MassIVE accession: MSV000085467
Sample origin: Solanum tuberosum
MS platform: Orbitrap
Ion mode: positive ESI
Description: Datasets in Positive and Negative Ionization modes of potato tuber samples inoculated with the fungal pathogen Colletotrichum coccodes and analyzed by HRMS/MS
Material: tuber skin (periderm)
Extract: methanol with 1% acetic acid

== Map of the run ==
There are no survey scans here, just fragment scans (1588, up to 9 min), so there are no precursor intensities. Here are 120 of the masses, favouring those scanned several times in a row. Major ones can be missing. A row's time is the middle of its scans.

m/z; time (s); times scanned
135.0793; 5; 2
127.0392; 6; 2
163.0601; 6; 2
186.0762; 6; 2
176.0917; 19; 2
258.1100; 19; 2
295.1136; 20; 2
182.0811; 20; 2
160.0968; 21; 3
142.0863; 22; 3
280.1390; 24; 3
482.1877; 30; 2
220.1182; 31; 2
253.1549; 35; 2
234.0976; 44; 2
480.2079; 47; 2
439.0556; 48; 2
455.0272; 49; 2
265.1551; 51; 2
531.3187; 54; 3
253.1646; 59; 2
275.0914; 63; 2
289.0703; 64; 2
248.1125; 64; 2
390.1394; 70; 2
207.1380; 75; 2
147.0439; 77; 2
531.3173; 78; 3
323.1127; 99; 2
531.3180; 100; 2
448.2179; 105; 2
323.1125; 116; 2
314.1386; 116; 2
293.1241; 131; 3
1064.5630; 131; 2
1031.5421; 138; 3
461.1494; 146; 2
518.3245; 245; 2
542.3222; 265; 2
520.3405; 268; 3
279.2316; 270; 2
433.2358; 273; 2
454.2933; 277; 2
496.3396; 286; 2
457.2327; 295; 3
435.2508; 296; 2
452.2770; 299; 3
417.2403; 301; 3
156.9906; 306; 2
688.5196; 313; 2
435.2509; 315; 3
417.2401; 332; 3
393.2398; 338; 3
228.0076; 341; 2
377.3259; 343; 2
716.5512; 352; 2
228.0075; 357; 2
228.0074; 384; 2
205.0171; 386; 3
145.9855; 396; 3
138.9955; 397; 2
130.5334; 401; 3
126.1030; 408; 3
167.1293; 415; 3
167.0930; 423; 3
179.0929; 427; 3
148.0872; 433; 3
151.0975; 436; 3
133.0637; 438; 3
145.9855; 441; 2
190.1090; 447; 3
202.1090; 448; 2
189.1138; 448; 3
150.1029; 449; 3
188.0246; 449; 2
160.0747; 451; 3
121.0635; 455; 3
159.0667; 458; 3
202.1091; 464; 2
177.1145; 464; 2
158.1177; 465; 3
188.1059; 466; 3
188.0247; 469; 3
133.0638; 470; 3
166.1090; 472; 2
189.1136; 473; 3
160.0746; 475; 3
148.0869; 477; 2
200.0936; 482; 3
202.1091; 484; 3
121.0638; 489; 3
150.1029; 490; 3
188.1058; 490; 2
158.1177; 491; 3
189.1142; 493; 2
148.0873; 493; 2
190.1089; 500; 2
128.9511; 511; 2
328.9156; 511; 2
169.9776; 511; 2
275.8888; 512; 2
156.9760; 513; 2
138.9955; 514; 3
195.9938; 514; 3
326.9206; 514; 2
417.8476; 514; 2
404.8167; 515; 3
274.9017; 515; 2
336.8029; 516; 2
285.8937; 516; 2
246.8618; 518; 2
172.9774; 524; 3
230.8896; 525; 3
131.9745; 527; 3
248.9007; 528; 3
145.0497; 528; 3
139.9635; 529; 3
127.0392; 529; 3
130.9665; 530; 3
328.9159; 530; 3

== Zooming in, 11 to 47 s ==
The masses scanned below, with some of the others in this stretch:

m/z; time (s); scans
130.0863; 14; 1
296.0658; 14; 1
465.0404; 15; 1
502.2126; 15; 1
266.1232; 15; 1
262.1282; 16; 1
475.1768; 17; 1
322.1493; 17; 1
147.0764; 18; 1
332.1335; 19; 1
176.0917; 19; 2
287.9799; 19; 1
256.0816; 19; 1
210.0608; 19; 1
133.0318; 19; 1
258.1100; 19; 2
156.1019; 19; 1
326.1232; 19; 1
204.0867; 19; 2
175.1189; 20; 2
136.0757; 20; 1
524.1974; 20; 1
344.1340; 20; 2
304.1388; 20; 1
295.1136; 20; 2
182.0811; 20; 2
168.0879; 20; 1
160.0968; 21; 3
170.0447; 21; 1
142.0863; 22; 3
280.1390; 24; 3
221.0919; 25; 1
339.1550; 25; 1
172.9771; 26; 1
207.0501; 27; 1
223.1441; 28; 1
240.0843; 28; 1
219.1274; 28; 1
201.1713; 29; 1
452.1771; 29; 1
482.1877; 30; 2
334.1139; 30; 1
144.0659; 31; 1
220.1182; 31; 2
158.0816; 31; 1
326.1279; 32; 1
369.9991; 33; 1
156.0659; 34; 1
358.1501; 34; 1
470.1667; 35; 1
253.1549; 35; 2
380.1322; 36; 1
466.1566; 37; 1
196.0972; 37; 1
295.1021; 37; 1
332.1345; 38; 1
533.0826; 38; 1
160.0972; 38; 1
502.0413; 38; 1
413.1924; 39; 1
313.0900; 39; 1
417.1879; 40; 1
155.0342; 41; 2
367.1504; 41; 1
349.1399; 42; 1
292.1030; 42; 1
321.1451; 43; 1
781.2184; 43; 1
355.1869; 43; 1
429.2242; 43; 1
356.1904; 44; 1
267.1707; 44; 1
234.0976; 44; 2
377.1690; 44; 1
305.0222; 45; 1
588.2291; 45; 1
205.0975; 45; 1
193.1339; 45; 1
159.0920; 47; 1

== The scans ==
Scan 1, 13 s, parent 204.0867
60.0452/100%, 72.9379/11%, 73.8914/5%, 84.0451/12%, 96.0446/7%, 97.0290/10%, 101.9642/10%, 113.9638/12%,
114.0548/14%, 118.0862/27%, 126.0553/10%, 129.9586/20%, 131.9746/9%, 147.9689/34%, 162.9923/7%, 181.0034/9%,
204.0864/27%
Likely formula C8H15NO6 ([M+H-H2O]+, ion C8H14NO5+). A better scan would help confirm this. (p = 0.79).
Peak formulas, by exact mass: 60.0452 = C2H6NO+; 84.0451 = C4H6NO+; 96.0446 = C5H6NO+; 97.0290 = C5H5O2+; 114.0548 = C5H8NO2+ (C3H6O3 lost); 118.0862 = C5H12NO2+ (C3H2O3 lost); 126.0553 = C6H8NO2+ (C2H6O3 lost); 204.0864 = C8H14NO5+ precursor

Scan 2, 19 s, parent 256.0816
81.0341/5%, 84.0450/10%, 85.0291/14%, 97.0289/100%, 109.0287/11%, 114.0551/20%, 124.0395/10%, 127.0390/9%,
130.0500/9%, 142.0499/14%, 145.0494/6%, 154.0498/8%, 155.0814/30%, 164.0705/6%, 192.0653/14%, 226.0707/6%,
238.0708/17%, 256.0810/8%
Ion formula C11H14NO6+; adduct and structure open. (p = 0.99). Likely class: Carboxylic acids and derivatives.
Peak formulas, by exact mass: 81.0341 = C5H5O+; 84.0450 = C4H6NO+; 85.0291 = C4H5O2+; 97.0289 = C5H5O2+; 109.0287 = C6H5O2+; 114.0551 = C5H8NO2+; 124.0395 = C6H6NO2+; 127.0390 = C6H7O3+; 130.0500 = C5H8NO3+; 142.0499 = C6H8NO3+; 145.0494 = C6H9O4+; 154.0498 = C7H8NO3+; 164.0705 = C9H10NO2+ (C2H4O4 lost); 192.0653 = C10H10NO3+ (CH2O2 + H2O lost); 226.0707 = C10H12NO5+ (CH2O lost); 238.0708 = C11H12NO5+ (H2O lost); 256.0810 = C11H14NO6+ precursor

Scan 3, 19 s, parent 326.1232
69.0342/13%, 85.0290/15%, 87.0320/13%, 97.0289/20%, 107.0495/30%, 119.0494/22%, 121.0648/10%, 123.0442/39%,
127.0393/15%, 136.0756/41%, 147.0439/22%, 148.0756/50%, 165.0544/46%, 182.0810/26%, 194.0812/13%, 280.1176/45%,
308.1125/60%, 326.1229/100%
Ion formula C15H20NO7+; adduct and structure open. (p = 1.00). Likely class: Carboxylic acids and derivatives.
Peak formulas, by exact mass: 69.0342 = C4H5O+; 85.0290 = C4H5O2+; 97.0289 = C5H5O2+; 107.0495 = C7H7O+; 119.0494 = C8H7O+; 121.0648 = C8H9O+; 123.0442 = C7H7O2+; 127.0393 = C6H7O3+; 136.0756 = C8H10NO+; 147.0439 = C9H7O2+; 148.0756 = C9H10NO+; 165.0544 = C9H9O3+; 182.0810 = C9H12NO3+; 194.0812 = C10H12NO3+; 280.1176 = C14H18NO5+ (CH2O2 lost); 308.1125 = C15H18NO6+ (H2O lost); 326.1229 = C15H20NO7+ precursor

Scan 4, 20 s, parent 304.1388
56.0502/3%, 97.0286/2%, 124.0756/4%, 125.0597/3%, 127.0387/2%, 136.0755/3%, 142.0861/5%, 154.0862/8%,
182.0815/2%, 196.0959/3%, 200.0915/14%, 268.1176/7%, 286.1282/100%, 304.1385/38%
Ion formula C13H22NO7+; adduct and structure open. (p = 0.97).
Peak formulas, by exact mass: 124.0756 = C7H10NO+; 142.0861 = C7H12NO2+; 154.0862 = C8H12NO2+; 200.0915 = C9H14NO4+; 268.1176 = C13H18NO5+ (2 H2O lost); 286.1282 = C13H20NO6+ (H2O lost); 304.1385 = C13H22NO7+ precursor

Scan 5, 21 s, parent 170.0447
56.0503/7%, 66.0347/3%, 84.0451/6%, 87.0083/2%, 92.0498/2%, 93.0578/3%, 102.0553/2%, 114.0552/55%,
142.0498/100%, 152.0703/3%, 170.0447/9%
Ion formula C7H8NO4+; adduct and structure open. (p = 1.00).
Peak formulas, by exact mass: 56.0503 = C3H6N+; 84.0451 = C4H6NO+ (C3H2O3 lost); 114.0552 = C5H8NO2+ (C2O2 lost); 142.0498 = C6H8NO3+ (CO lost); 170.0447 = C7H8NO4+ precursor

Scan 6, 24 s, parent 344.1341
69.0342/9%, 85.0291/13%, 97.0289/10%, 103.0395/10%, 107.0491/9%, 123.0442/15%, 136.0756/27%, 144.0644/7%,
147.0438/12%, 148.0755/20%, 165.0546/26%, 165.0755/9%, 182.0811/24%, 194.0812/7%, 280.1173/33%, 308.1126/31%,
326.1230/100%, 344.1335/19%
Likely formula C15H21NO8 ([M+H]+, ion C15H22NO8+). (p = 0.97). Likely class: Carboxylic acids and derivatives.
Candidates for C15H21NO8 [M+H]+, with the chance of each: N-(1-deoxy-fructopyranos-1-yl)-tyrosine betaine, O=C(O)C(Cc1ccc(O)cc1)NCC1(O)OCC(O)C(O)C1O 18%; N-Fructosyl tyrosine, O=C(O)C(Cc1ccc(O)cc1)NCC1(O)OC(CO)C(O)C1O 17%; O=C(O)C(Cc1ccc(O)cc1)NCC(=O)C(O)C(O)C(O)CO 3%; something else 62%
Peak formulas, by exact mass: 69.0342 = C4H5O+; 85.0291 = C4H5O2+; 97.0289 = C5H5O2+; 103.0395 = C4H7O3+; 107.0491 = C7H7O+; 123.0442 = C7H7O2+; 136.0756 = C8H10NO+; 147.0438 = C9H7O2+; 148.0755 = C9H10NO+; 165.0546 = C9H9O3+; 165.0755 = C6H13O5+; 182.0811 = C9H12NO3+; 194.0812 = C10H12NO3+; 280.1173 = C14H18NO5+ (CH2O2 + H2O lost); 308.1126 = C15H18NO6+ (2 H2O lost); 326.1230 = C15H20NO7+ (H2O lost); 344.1335 = C15H22NO8+ precursor

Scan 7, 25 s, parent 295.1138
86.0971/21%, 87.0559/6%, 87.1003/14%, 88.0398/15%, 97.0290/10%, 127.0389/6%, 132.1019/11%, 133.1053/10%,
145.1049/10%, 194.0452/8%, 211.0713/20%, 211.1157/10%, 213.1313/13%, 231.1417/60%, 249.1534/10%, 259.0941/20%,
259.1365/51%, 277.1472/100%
Likely formula C10H18N2O8 ([M+H]+, ion C10H19N2O8+). Some main peaks are unassigned, so the spectrum may be mixed.

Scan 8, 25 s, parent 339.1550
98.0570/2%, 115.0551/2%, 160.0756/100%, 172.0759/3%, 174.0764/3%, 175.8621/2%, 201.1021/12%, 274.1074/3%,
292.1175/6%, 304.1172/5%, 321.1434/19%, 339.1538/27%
Likely formula C16H22N2O6 ([M+H]+, ion C16H23N2O6+). (p = 0.99).
Candidates for C16H22N2O6 [M+H]+, with the chance of each: Oc1ccc2[nH]cc(CCNCC3(O)OCC(O)C(O)C3O)c2c1 11%; OCC1OC(O)C(NCCc2c[nH]c3ccc(O)cc23)C(O)C1O (in silico) 4%; OCC1OC(NCCc2c[nH]c3ccc(O)cc23)C(O)C(O)C1O (in silico) 4%; something else 81%
Peak formulas, by exact mass: 160.0756 = C10H10NO+; 201.1021 = C12H13N2O+; 292.1175 = C15H18NO5+ (CH5NO lost); 304.1172 = C16H18NO5+ (H2O + NH3 lost); 339.1538 = C16H23N2O6+ precursor

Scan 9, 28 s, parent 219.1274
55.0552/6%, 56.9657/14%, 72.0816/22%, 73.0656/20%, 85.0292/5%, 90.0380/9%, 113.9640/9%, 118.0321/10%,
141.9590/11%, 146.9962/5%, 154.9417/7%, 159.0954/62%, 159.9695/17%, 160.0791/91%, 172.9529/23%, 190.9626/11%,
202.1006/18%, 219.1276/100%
Likely formula C8H18N4OS ([M+H]+, ion C8H19N4OS+). (p = 0.84). Likely class: Carboxylic acids and derivatives.
Peak formulas, by exact mass: 55.0552 = C4H7+; 72.0816 = C4H10N+; 73.0656 = C4H9O+; 90.0380 = C3H8NS+; 118.0321 = C4H8NOS+; 159.0954 = C7H15N2S+ (CH4N2O lost); 160.0791 = C7H14NOS+ (CH5N3 lost); 202.1006 = C8H16N3OS+ (NH3 lost); 219.1276 = C8H19N4OS+ precursor

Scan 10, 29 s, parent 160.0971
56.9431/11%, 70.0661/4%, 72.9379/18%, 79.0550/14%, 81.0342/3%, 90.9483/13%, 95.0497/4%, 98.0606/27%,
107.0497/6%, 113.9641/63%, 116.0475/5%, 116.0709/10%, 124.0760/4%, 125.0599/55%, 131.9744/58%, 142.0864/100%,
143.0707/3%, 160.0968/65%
Best ion formula, uncertain: C7H14NO3+. (p = 0.71).
Peak formulas, by exact mass: 70.0661 = C4H8N+ (C3H6O3 lost); 79.0550 = C6H7+; 98.0606 = C5H8NO+ (C2H6O2 lost); 107.0497 = C7H7O+ (2 H2O + NH3 lost); 116.0709 = C5H10NO2+ (C2H4O lost); 125.0599 = C7H9O2+ (H2O + NH3 lost); 142.0864 = C7H12NO2+ (H2O lost); 160.0968 = C7H14NO3+ precursor

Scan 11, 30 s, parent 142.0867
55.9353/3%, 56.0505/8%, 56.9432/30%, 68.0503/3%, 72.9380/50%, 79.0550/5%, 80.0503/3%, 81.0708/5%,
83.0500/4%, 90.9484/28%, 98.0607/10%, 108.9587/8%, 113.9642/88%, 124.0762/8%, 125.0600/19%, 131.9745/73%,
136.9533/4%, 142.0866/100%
Ion formula C7H12NO2+; adduct and structure open. Some main peaks are unassigned, so the spectrum may be mixed.

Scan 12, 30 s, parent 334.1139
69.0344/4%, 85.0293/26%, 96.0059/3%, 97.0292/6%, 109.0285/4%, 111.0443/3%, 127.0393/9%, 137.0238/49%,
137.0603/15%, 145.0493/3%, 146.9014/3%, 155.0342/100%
Likely formula C13H16O9 ([M+NH4]+, ion C13H20NO9+). (p = 0.98).
Candidates for C13H16O9 [M+NH4]+, with the chance of each: 2,3-dihydroxybenzoic acid 3-O-glucoside, O=C(O)c1cccc(OC2OC(CO)C(O)C(O)C2O)c1O 4%; 2,5-dihydroxybenzoic acid 2-O-glucoside, O=C(O)c1cc(O)ccc1OC1OC(CO)C(O)C(O)C1O 3%; gentisic acid 5-O-beta-glucoside, O=C(O)c1cc(OC2OC(CO)C(O)C(O)C2O)ccc1O 3%; something else 90%
Peak formulas, by exact mass: 69.0344 = C4H5O+; 85.0293 = C4H5O2+; 97.0292 = C5H5O2+; 127.0393 = C6H7O3+; 137.0238 = C7H5O3+; 137.0603 = C8H9O2+; 155.0342 = C7H7O4+

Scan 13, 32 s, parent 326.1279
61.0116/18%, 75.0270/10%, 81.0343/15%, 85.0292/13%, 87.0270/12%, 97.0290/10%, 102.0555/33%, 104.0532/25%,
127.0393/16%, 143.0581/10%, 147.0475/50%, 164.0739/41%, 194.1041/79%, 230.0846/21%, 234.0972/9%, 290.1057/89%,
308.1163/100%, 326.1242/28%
Likely formula C12H23NO7S ([M+H]+, ion C12H24NO7S+). (p = 0.97).
Candidates for C12H23NO7S [M+H]+, with the chance of each: COC(=O)C(CCSC)NCC(=O)C(O)C(O)C(O)CO (in silico) 16%; something else 84%
Peak formulas, by exact mass: 61.0116 = C2H5S+; 75.0270 = C3H7S+; 81.0343 = C5H5O+; 85.0292 = C4H5O2+; 87.0270 = C4H7S+; 97.0290 = C5H5O2+; 102.0555 = C4H8NO2+; 104.0532 = C4H10NS+; 127.0393 = C6H7O3+; 147.0475 = C6H11O2S+; 164.0739 = C6H14NO2S+; 230.0846 = C10H16NO3S+; 234.0972 = C9H16NO6+ (C3H8OS lost); 290.1057 = C12H20NO5S+ (2 H2O lost); 308.1163 = C12H22NO6S+ (H2O lost); 326.1242 = C12H24NO7S+ precursor

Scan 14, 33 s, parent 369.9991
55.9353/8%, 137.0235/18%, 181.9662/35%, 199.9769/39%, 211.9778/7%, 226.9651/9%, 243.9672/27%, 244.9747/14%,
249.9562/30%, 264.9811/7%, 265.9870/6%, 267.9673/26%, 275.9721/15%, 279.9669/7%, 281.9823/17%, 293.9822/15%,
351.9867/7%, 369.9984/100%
Likely inorganic or metal-containing ion. (p = 0.80)

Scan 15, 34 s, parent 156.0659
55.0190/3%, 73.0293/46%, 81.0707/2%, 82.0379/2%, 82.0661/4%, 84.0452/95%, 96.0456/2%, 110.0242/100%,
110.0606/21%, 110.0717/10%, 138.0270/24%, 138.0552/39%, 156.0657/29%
Likely formula C7H9NO3 ([M+H]+, ion C7H10NO3+). (p = 0.86).
Peak formulas, by exact mass: 73.0293 = C3H5O2+ (C4H5NO lost); 84.0452 = C4H6NO+ (C3H4O2 lost); 110.0242 = C5H4NO2+ (C2H6O lost); 110.0606 = C6H8NO+ (CH2O2 lost); 138.0552 = C7H8NO2+ (H2O lost); 156.0657 = C7H10NO3+ precursor

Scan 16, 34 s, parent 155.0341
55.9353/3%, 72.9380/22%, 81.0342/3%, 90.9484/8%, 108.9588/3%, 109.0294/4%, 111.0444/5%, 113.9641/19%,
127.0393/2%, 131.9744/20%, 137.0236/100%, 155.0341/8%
C7H6O4, seen as [M+H]+. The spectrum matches 2,5-dihydroxybenzoic acid, Oc1ccc(O)cc1C(=O)O (MSI level 2). Isomers are not excluded. Class: Benzenoids > Benzene and substituted derivatives.
Peak formulas, by exact mass: 81.0342 = C5H5O+ (C2H2O3 lost); 109.0294 = C6H5O2+ (CH2O2 lost); 111.0444 = C6H7O2+ (CO2 lost); 127.0393 = C6H7O3+ (CO lost); 137.0236 = C7H5O3+ (H2O lost); 155.0341 = C7H7O4+ precursor

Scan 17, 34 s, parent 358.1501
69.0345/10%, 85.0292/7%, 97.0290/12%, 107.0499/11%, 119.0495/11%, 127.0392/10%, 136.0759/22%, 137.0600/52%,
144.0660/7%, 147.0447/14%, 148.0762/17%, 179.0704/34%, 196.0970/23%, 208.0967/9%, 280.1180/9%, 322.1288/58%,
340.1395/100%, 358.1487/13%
Likely formula C16H23NO8 ([M+H]+, ion C16H24NO8+). (p = 0.98). Likely class: Carboxylic acids and derivatives.
Candidates for C16H23NO8 [M+H]+, with the chance of each: COC(=O)C(Cc1ccc(O)cc1)NCC1(O)OC(CO)C(O)C1O (in silico) 10%; something else 90%
Peak formulas, by exact mass: 69.0345 = C4H5O+; 85.0292 = C4H5O2+; 97.0290 = C5H5O2+; 107.0499 = C7H7O+; 119.0495 = C8H7O+; 127.0392 = C6H7O3+; 136.0759 = C8H10NO+; 137.0600 = C8H9O2+; 144.0660 = C6H10NO3+; 147.0447 = C9H7O2+; 148.0762 = C9H10NO+; 179.0704 = C10H11O3+; 196.0970 = C10H14NO3+; 208.0967 = C11H14NO3+; 280.1180 = C14H18NO5+ (C2H6O3 lost); 322.1288 = C16H20NO6+ (2 H2O lost); 340.1395 = C16H22NO7+ (H2O lost); 358.1487 = C16H24NO8+ precursor

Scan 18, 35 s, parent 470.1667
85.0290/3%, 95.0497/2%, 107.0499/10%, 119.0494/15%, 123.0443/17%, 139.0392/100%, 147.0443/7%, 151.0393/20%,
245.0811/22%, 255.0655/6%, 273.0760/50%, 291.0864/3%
Likely formula C21H24O11 ([M+NH4]+, ion C21H28NO11+). (p = 0.98).
Peak formulas, by exact mass: 107.0499 = C7H7O+; 119.0494 = C8H7O+; 123.0443 = C7H7O2+; 139.0392 = C7H7O3+; 147.0443 = C9H7O2+; 151.0393 = C8H7O3+; 245.0811 = C14H13O4+; 255.0655 = C15H11O4+; 273.0760 = C15H13O5+

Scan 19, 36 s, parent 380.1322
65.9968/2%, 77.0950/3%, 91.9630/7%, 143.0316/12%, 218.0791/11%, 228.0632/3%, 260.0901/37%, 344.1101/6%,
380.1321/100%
Elutes with scan 17, and together they fit one molecule, C16H23NO8, as [M+H]+ there and [M+Na]+ here. So this ion is probably C16H23NNaO8+.
Peak formulas, by exact mass: 65.9968 = C3NO+; 143.0316 = C4H8NaO4+; 218.0791 = C10H13NNaO3+; 228.0632 = C11H11NNaO3+; 260.0901 = C12H15NNaO4+; 380.1321 = C16H23NNaO8+ precursor

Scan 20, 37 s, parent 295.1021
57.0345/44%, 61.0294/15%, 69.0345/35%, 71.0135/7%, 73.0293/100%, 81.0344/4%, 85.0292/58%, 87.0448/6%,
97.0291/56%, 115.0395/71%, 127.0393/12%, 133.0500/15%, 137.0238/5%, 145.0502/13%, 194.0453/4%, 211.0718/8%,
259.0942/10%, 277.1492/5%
Ion formula C11H19O9+; adduct and structure open. (p = 1.00).
Peak formulas, by exact mass: 57.0345 = C3H5O+; 61.0294 = C2H5O2+; 69.0345 = C4H5O+; 71.0135 = C3H3O2+; 73.0293 = C3H5O2+; 81.0344 = C5H5O+; 85.0292 = C4H5O2+; 87.0448 = C4H7O2+; 97.0291 = C5H5O2+; 115.0395 = C5H7O3+; 127.0393 = C6H7O3+; 133.0500 = C5H9O4+; 137.0238 = C7H5O3+; 145.0502 = C6H9O4+

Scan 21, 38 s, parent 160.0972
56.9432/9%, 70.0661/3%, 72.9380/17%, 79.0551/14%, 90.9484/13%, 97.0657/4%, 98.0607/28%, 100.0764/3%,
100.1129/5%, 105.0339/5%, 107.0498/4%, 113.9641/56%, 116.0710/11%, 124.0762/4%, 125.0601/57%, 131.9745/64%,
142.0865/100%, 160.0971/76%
Best ion formula, uncertain: C7H14NO3+. (p = 0.71).
Peak formulas, by exact mass: 79.0551 = C6H7+; 98.0607 = C5H8NO+ (C2H6O2 lost); 107.0498 = C7H7O+ (2 H2O + NH3 lost); 116.0710 = C5H10NO2+ (C2H4O lost); 125.0601 = C7H9O2+ (H2O + NH3 lost); 142.0865 = C7H12NO2+ (H2O lost); 160.0971 = C7H14NO3+ precursor

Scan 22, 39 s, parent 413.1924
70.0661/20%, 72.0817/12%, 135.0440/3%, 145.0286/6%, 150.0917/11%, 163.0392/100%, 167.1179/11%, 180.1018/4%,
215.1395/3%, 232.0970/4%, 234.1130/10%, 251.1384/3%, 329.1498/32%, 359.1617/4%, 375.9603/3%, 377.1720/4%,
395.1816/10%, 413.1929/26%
Likely formula C19H28N2O8 ([M+H]+, ion C19H29N2O8+). (p = 0.97).
Candidates for C19H28N2O8 [M+H]+, with the chance of each: O=C(C=Cc1ccc(O)c(O)c1)NCCCCNCC(=O)C(O)C(O)C(O)CO (in silico) 17%; something else 83%
Peak formulas, by exact mass: 70.0661 = C4H8N+; 72.0817 = C4H10N+; 145.0286 = C9H5O2+; 150.0917 = C9H12NO+; 163.0392 = C9H7O3+; 167.1179 = C9H15N2O+; 180.1018 = C10H14NO2+; 232.0970 = C13H14NO3+; 234.1130 = C13H16NO3+; 329.1498 = C18H21N2O4+; 395.1816 = C19H27N2O7+ (H2O lost); 413.1929 = C19H29N2O8+ precursor

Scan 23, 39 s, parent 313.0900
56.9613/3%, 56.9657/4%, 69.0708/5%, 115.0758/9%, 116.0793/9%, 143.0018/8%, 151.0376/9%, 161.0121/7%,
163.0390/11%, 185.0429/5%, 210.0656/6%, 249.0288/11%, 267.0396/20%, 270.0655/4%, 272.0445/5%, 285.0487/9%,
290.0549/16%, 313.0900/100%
Mass differences fit C6H10O5 to 151.0376. Fragments with one fitting formula: 115.0758 C6H11O2+, 69.0708 C5H9+. No formula scored well. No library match.

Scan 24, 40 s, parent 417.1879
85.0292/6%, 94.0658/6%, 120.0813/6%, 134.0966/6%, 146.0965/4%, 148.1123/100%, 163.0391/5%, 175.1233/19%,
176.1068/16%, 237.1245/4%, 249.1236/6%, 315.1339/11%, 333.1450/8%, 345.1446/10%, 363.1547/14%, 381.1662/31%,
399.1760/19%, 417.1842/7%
Mass differences fit 2 H2O to 381.1662. Formula candidates: C18H29N2O9+, score 0.62. If right, neutral C18H28N2O9, [M+H]+. If C18H29N2O9+: fragments: 399.1760 C18H27N2O8+, 381.1662 C18H25N2O7+, 363.1547 C18H23N2O6+, 345.1446 C18H21N2O5+, 333.1450 C17H21N2O5+, 315.1339 C17H19N2O4+, 249.1236 C13H17N2O3+, 237.1245 C12H17N2O3+, 176.1068 C11H14NO+, 175.1233 C11H15N2+, 163.0391 C9H7O3+, 148.1123 C10H14N+, 146.0965 C10H12N+, 134.0966 C9H12N+, 120.0813 C8H10N+, 94.0658 C6H8N+, 85.0292 C4H5O2+. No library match.

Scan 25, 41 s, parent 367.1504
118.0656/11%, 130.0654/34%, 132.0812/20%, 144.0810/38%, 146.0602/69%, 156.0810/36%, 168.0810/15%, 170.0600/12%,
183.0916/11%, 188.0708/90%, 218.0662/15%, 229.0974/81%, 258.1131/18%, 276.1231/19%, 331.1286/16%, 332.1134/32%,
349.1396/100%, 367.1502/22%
[M+H]+ of C17H22N2O7; probably 1-beta-D-Glucopyranosyl-L-tryptophan, NC(Cc1cn(C2OC(CO)C(O)C(O)C2O)c2ccccc12)C(=O)O or a near isomer. (p = 0.85).
Peak formulas, by exact mass: 118.0656 = C8H8N+; 130.0654 = C9H8N+; 132.0812 = C9H10N+; 144.0810 = C10H10N+; 146.0602 = C9H8NO+; 156.0810 = C11H10N+; 168.0810 = C12H10N+; 170.0600 = C11H8NO+; 183.0916 = C12H11N2+; 188.0708 = C11H10NO2+; 218.0662 = C8H12NO6+; 229.0974 = C13H13N2O2+; 258.1131 = C15H16NO3+; 276.1231 = C15H18NO4+ (C2H5NO3 lost); 331.1286 = C17H19N2O5+ (2 H2O lost); 332.1134 = C17H18NO6+ (H2O + NH3 lost); 349.1396 = C17H21N2O6+ (H2O lost); 367.1502 = C17H23N2O7+ precursor

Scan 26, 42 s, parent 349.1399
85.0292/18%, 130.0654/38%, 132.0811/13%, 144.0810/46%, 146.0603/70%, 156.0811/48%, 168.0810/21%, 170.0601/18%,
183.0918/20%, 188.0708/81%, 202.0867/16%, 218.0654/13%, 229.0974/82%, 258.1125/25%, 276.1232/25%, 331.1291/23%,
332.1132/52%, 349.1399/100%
Comes out with scan 25, and together they fit one molecule, C17H22N2O7, as [M+H]+ there and [M+H-H2O]+ here. So this ion is probably C17H21N2O6+.
Peak formulas, by exact mass: 85.0292 = C4H5O2+; 130.0654 = C9H8N+; 132.0811 = C9H10N+; 144.0810 = C10H10N+; 146.0603 = C9H8NO+; 156.0811 = C11H10N+; 168.0810 = C12H10N+; 170.0601 = C11H8NO+; 183.0918 = C12H11N2+; 188.0708 = C11H10NO2+; 202.0867 = C12H12NO2+; 218.0654 = C8H12NO6+; 229.0974 = C13H13N2O2+; 258.1125 = C15H16NO3+ (C2H5NO3 lost); 276.1232 = C15H18NO4+ (C2H3NO2 lost); 332.1132 = C17H18NO6+ (NH3 lost); 349.1399 = C17H21N2O6+ precursor

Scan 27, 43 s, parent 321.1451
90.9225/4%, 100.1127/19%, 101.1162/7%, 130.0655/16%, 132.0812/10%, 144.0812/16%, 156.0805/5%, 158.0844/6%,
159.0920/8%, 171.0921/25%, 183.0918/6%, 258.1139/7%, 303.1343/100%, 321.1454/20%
Mass differences fit H2O to 303.1343. Formula candidates: C16H21N2O5+, score 0.76. If right, neutral C16H20N2O5, [M+H]+. If C16H21N2O5+: assigned product ions: 303.1343 C16H19N2O4+, 258.1139 C15H16NO3+, 183.0918 C12H11N2+, 171.0921 C11H11N2+, 159.0920 C10H11N2+, 156.0805 C11H10N+, 144.0812 C10H10N+, 132.0812 C9H10N+, 130.0655 C9H8N+, 100.1127 C6H14N+. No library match.

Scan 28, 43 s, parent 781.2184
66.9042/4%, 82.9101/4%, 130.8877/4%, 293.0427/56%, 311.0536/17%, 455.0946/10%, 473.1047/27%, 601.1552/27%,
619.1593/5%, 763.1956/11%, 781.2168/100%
Best ion formula, uncertain: C33H42NaO20+. (p = 0.82).
Peak formulas, by exact mass: 293.0427 = C15H10NaO5+; 311.0536 = C15H12NaO6+; 455.0946 = C21H20NaO10+; 473.1047 = C21H22NaO11+; 601.1552 = C27H30NaO14+; 781.2168 = C33H42NaO20+ precursor

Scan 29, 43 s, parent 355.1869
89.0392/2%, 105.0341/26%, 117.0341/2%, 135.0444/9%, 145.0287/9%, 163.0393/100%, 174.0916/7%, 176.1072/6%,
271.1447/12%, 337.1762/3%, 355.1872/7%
Best ion formula, uncertain: C17H27N2O6+. (p = 0.59).
Peak formulas, by exact mass: 105.0341 = C7H5O+; 135.0444 = C8H7O2+; 145.0287 = C9H5O2+; 163.0393 = C9H7O3+; 174.0916 = C11H12NO+; 176.1072 = C11H14NO+; 271.1447 = C16H19N2O2+; 355.1872 = C17H27N2O6+ precursor

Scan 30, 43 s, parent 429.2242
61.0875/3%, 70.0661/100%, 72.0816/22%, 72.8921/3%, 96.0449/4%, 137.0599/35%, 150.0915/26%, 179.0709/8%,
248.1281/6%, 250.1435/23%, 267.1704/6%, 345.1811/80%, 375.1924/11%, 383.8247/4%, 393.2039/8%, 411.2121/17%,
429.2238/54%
Likely formula C20H32N2O8 ([M+H]+, ion C20H33N2O8+). (p = 0.92). Likely class: Phenols.
Candidates for C20H32N2O8 [M+H]+, with the chance of each: COc1cc(CCC(=O)NCCCCNCC(=O)C(O)C(O)C(O)CO)ccc1O (in silico) 22%; something else 78%
Peak formulas, by exact mass: 70.0661 = C4H8N+; 72.0816 = C4H10N+; 96.0449 = C5H6NO+; 137.0599 = C8H9O2+; 150.0915 = C9H12NO+; 179.0709 = C10H11O3+; 248.1281 = C14H18NO3+; 250.1435 = C14H20NO3+; 267.1704 = C14H23N2O3+; 345.1811 = C19H25N2O4+; 375.1924 = C20H27N2O5+ (3 H2O lost); 393.2039 = C20H29N2O6+ (2 H2O lost); 411.2121 = C20H31N2O7+ (H2O lost); 429.2238 = C20H33N2O8+ precursor

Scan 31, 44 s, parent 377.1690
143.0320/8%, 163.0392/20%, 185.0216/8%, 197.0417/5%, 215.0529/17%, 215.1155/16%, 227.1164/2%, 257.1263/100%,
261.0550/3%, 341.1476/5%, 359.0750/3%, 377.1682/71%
Likely formula C17H26N2O6 ([M+Na]+, ion C17H26N2NaO6+). (p = 0.88).
Peak formulas, by exact mass: 143.0320 = C4H8NaO4+; 163.0392 = C9H7O3+; 185.0216 = C9H6NaO3+; 197.0417 = C7H10NaO5+; 215.0529 = C7H12NaO6+; 215.1155 = C11H16N2NaO+; 257.1263 = C13H18N2NaO2+; 377.1682 = C17H26N2NaO6+ precursor

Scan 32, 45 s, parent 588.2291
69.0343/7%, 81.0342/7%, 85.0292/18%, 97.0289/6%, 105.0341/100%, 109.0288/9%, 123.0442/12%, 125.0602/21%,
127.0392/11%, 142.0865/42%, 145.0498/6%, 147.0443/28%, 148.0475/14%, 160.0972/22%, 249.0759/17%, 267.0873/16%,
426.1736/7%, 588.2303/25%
Best ion formula, uncertain: C26H38NO14+. (p = 0.61).
Peak formulas, by exact mass: 69.0343 = C4H5O+; 81.0342 = C5H5O+; 85.0292 = C4H5O2+; 97.0289 = C5H5O2+; 105.0341 = C7H5O+; 109.0288 = C6H5O2+; 123.0442 = C7H7O2+; 125.0602 = C7H9O2+; 127.0392 = C6H7O3+; 142.0865 = C7H12NO2+; 145.0498 = C6H9O4+; 147.0443 = C9H7O2+; 160.0972 = C7H14NO3+; 249.0759 = C13H13O5+; 267.0873 = C13H15O6+; 588.2303 = C26H38NO14+ precursor

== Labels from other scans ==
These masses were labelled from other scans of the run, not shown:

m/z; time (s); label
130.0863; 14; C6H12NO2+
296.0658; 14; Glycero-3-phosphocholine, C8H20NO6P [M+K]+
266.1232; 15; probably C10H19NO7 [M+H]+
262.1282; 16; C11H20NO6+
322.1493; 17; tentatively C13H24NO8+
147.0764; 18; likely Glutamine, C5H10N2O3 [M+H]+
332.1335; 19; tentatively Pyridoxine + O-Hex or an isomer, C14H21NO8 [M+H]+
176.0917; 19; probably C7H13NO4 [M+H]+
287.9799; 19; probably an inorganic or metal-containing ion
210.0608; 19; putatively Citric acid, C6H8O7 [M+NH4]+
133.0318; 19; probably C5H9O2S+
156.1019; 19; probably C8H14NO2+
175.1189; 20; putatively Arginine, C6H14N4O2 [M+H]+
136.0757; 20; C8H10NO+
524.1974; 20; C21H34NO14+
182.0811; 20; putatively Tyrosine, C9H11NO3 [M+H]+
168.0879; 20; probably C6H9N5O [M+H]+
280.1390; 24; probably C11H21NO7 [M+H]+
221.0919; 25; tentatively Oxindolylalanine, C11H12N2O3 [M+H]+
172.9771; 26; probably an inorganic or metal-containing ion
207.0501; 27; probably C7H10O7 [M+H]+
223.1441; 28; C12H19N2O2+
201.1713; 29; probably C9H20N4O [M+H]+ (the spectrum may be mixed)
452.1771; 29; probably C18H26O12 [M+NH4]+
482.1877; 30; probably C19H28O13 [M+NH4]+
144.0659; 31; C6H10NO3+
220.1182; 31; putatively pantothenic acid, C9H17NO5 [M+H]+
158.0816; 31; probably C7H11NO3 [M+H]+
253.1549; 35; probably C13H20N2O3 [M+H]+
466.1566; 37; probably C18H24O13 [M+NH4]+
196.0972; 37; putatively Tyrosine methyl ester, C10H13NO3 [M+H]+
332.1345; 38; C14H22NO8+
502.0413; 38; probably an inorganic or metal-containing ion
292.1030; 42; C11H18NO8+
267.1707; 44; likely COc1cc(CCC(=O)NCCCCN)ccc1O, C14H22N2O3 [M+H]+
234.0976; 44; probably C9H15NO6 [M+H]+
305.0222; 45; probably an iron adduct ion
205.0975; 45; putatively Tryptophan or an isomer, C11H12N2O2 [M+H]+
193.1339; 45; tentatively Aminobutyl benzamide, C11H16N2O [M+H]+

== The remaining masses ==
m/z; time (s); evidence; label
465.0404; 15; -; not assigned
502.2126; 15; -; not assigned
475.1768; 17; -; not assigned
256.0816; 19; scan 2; C11H14NO6+
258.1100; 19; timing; probably [M+H]+ of the molecule that gives 296.0658 (Glycero-3-phosphocholine)
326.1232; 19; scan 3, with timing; probably [M+H-H2O]+ of the molecule that gives 344.1340 (C15H21NO8)
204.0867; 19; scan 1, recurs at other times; probably C8H15NO6 [M+H-H2O]+ (perhaps background, or a peak's tail)
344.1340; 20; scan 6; probably C15H21NO8 [M+H]+
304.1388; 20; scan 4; C13H22NO7+
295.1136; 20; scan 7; probably C10H18N2O8 [M+H]+ (the spectrum may be mixed)
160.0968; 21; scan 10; tentatively C7H14NO3+
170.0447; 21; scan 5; C7H8NO4+
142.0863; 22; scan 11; probably C7H12NO2+ (the spectrum may be mixed)
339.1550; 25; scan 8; probably C16H22N2O6 [M+H]+
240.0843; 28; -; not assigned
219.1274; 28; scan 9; probably C8H18N4OS [M+H]+
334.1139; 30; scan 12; probably C13H16O9 [M+NH4]+
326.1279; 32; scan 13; probably C12H23NO7S [M+H]+
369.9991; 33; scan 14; probably an inorganic or metal-containing ion
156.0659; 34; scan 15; probably C7H9NO3 [M+H]+
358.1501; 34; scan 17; probably C16H23NO8 [M+H]+
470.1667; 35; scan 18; probably C21H24O11 [M+NH4]+
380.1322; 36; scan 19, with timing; probably [M+Na]+ of the molecule that gives 358.1501 (C16H23NO8)
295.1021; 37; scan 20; C11H19O9+
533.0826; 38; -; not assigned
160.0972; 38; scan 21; tentatively C7H14NO3+
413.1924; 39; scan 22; probably C19H28N2O8 [M+H]+
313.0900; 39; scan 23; not assigned
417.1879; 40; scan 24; not assigned
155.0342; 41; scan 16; putatively 2,5-dihydroxybenzoic acid, C7H6O4 [M+H]+
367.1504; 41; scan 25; likely 1-beta-D-Glucopyranosyl-L-tryptophan or an isomer, C17H22N2O7 [M+H]+
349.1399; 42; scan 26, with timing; probably [M+H-H2O]+ of the molecule that gives 367.1504 (likely 1-beta-D-Glucopyranosyl-L-tryptophan or an isomer)
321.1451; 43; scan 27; not assigned
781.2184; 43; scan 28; tentatively C33H42NaO20+
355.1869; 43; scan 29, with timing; probably [M+H]+ of the molecule that gives 377.1690 (C17H26N2O6)
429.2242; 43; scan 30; probably C20H32N2O8 [M+H]+
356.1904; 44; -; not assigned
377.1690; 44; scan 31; probably C17H26N2O6 [M+Na]+
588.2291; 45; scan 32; tentatively C26H38NO14+
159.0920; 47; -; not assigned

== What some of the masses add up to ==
- At 14 s, 2 masses probably come from one molecule, Glycero-3-phosphocholine (C8H20NO6P): 296.0658 [M+K]+ and 258.1100 [M+H]+.
- At 20 s, 2 masses probably come from one molecule, C15H21NO8: 344.1340 [M+H]+ and 326.1232 [M+H-H2O]+.
- At 34 s, 2 masses probably come from one molecule, C16H23NO8: 358.1501 [M+H]+ and 380.1322 [M+Na]+.
- At 41 s, 2 masses probably come from one molecule, likely 1-beta-D-Glucopyranosyl-L-tryptophan or an isomer (C17H22N2O7): 367.1504 [M+H]+ and 349.1399 [M+H-H2O]+.
- At 44 s, 2 masses probably come from one molecule, C17H26N2O6: 377.1690 [M+Na]+ and 355.1869 [M+H]+.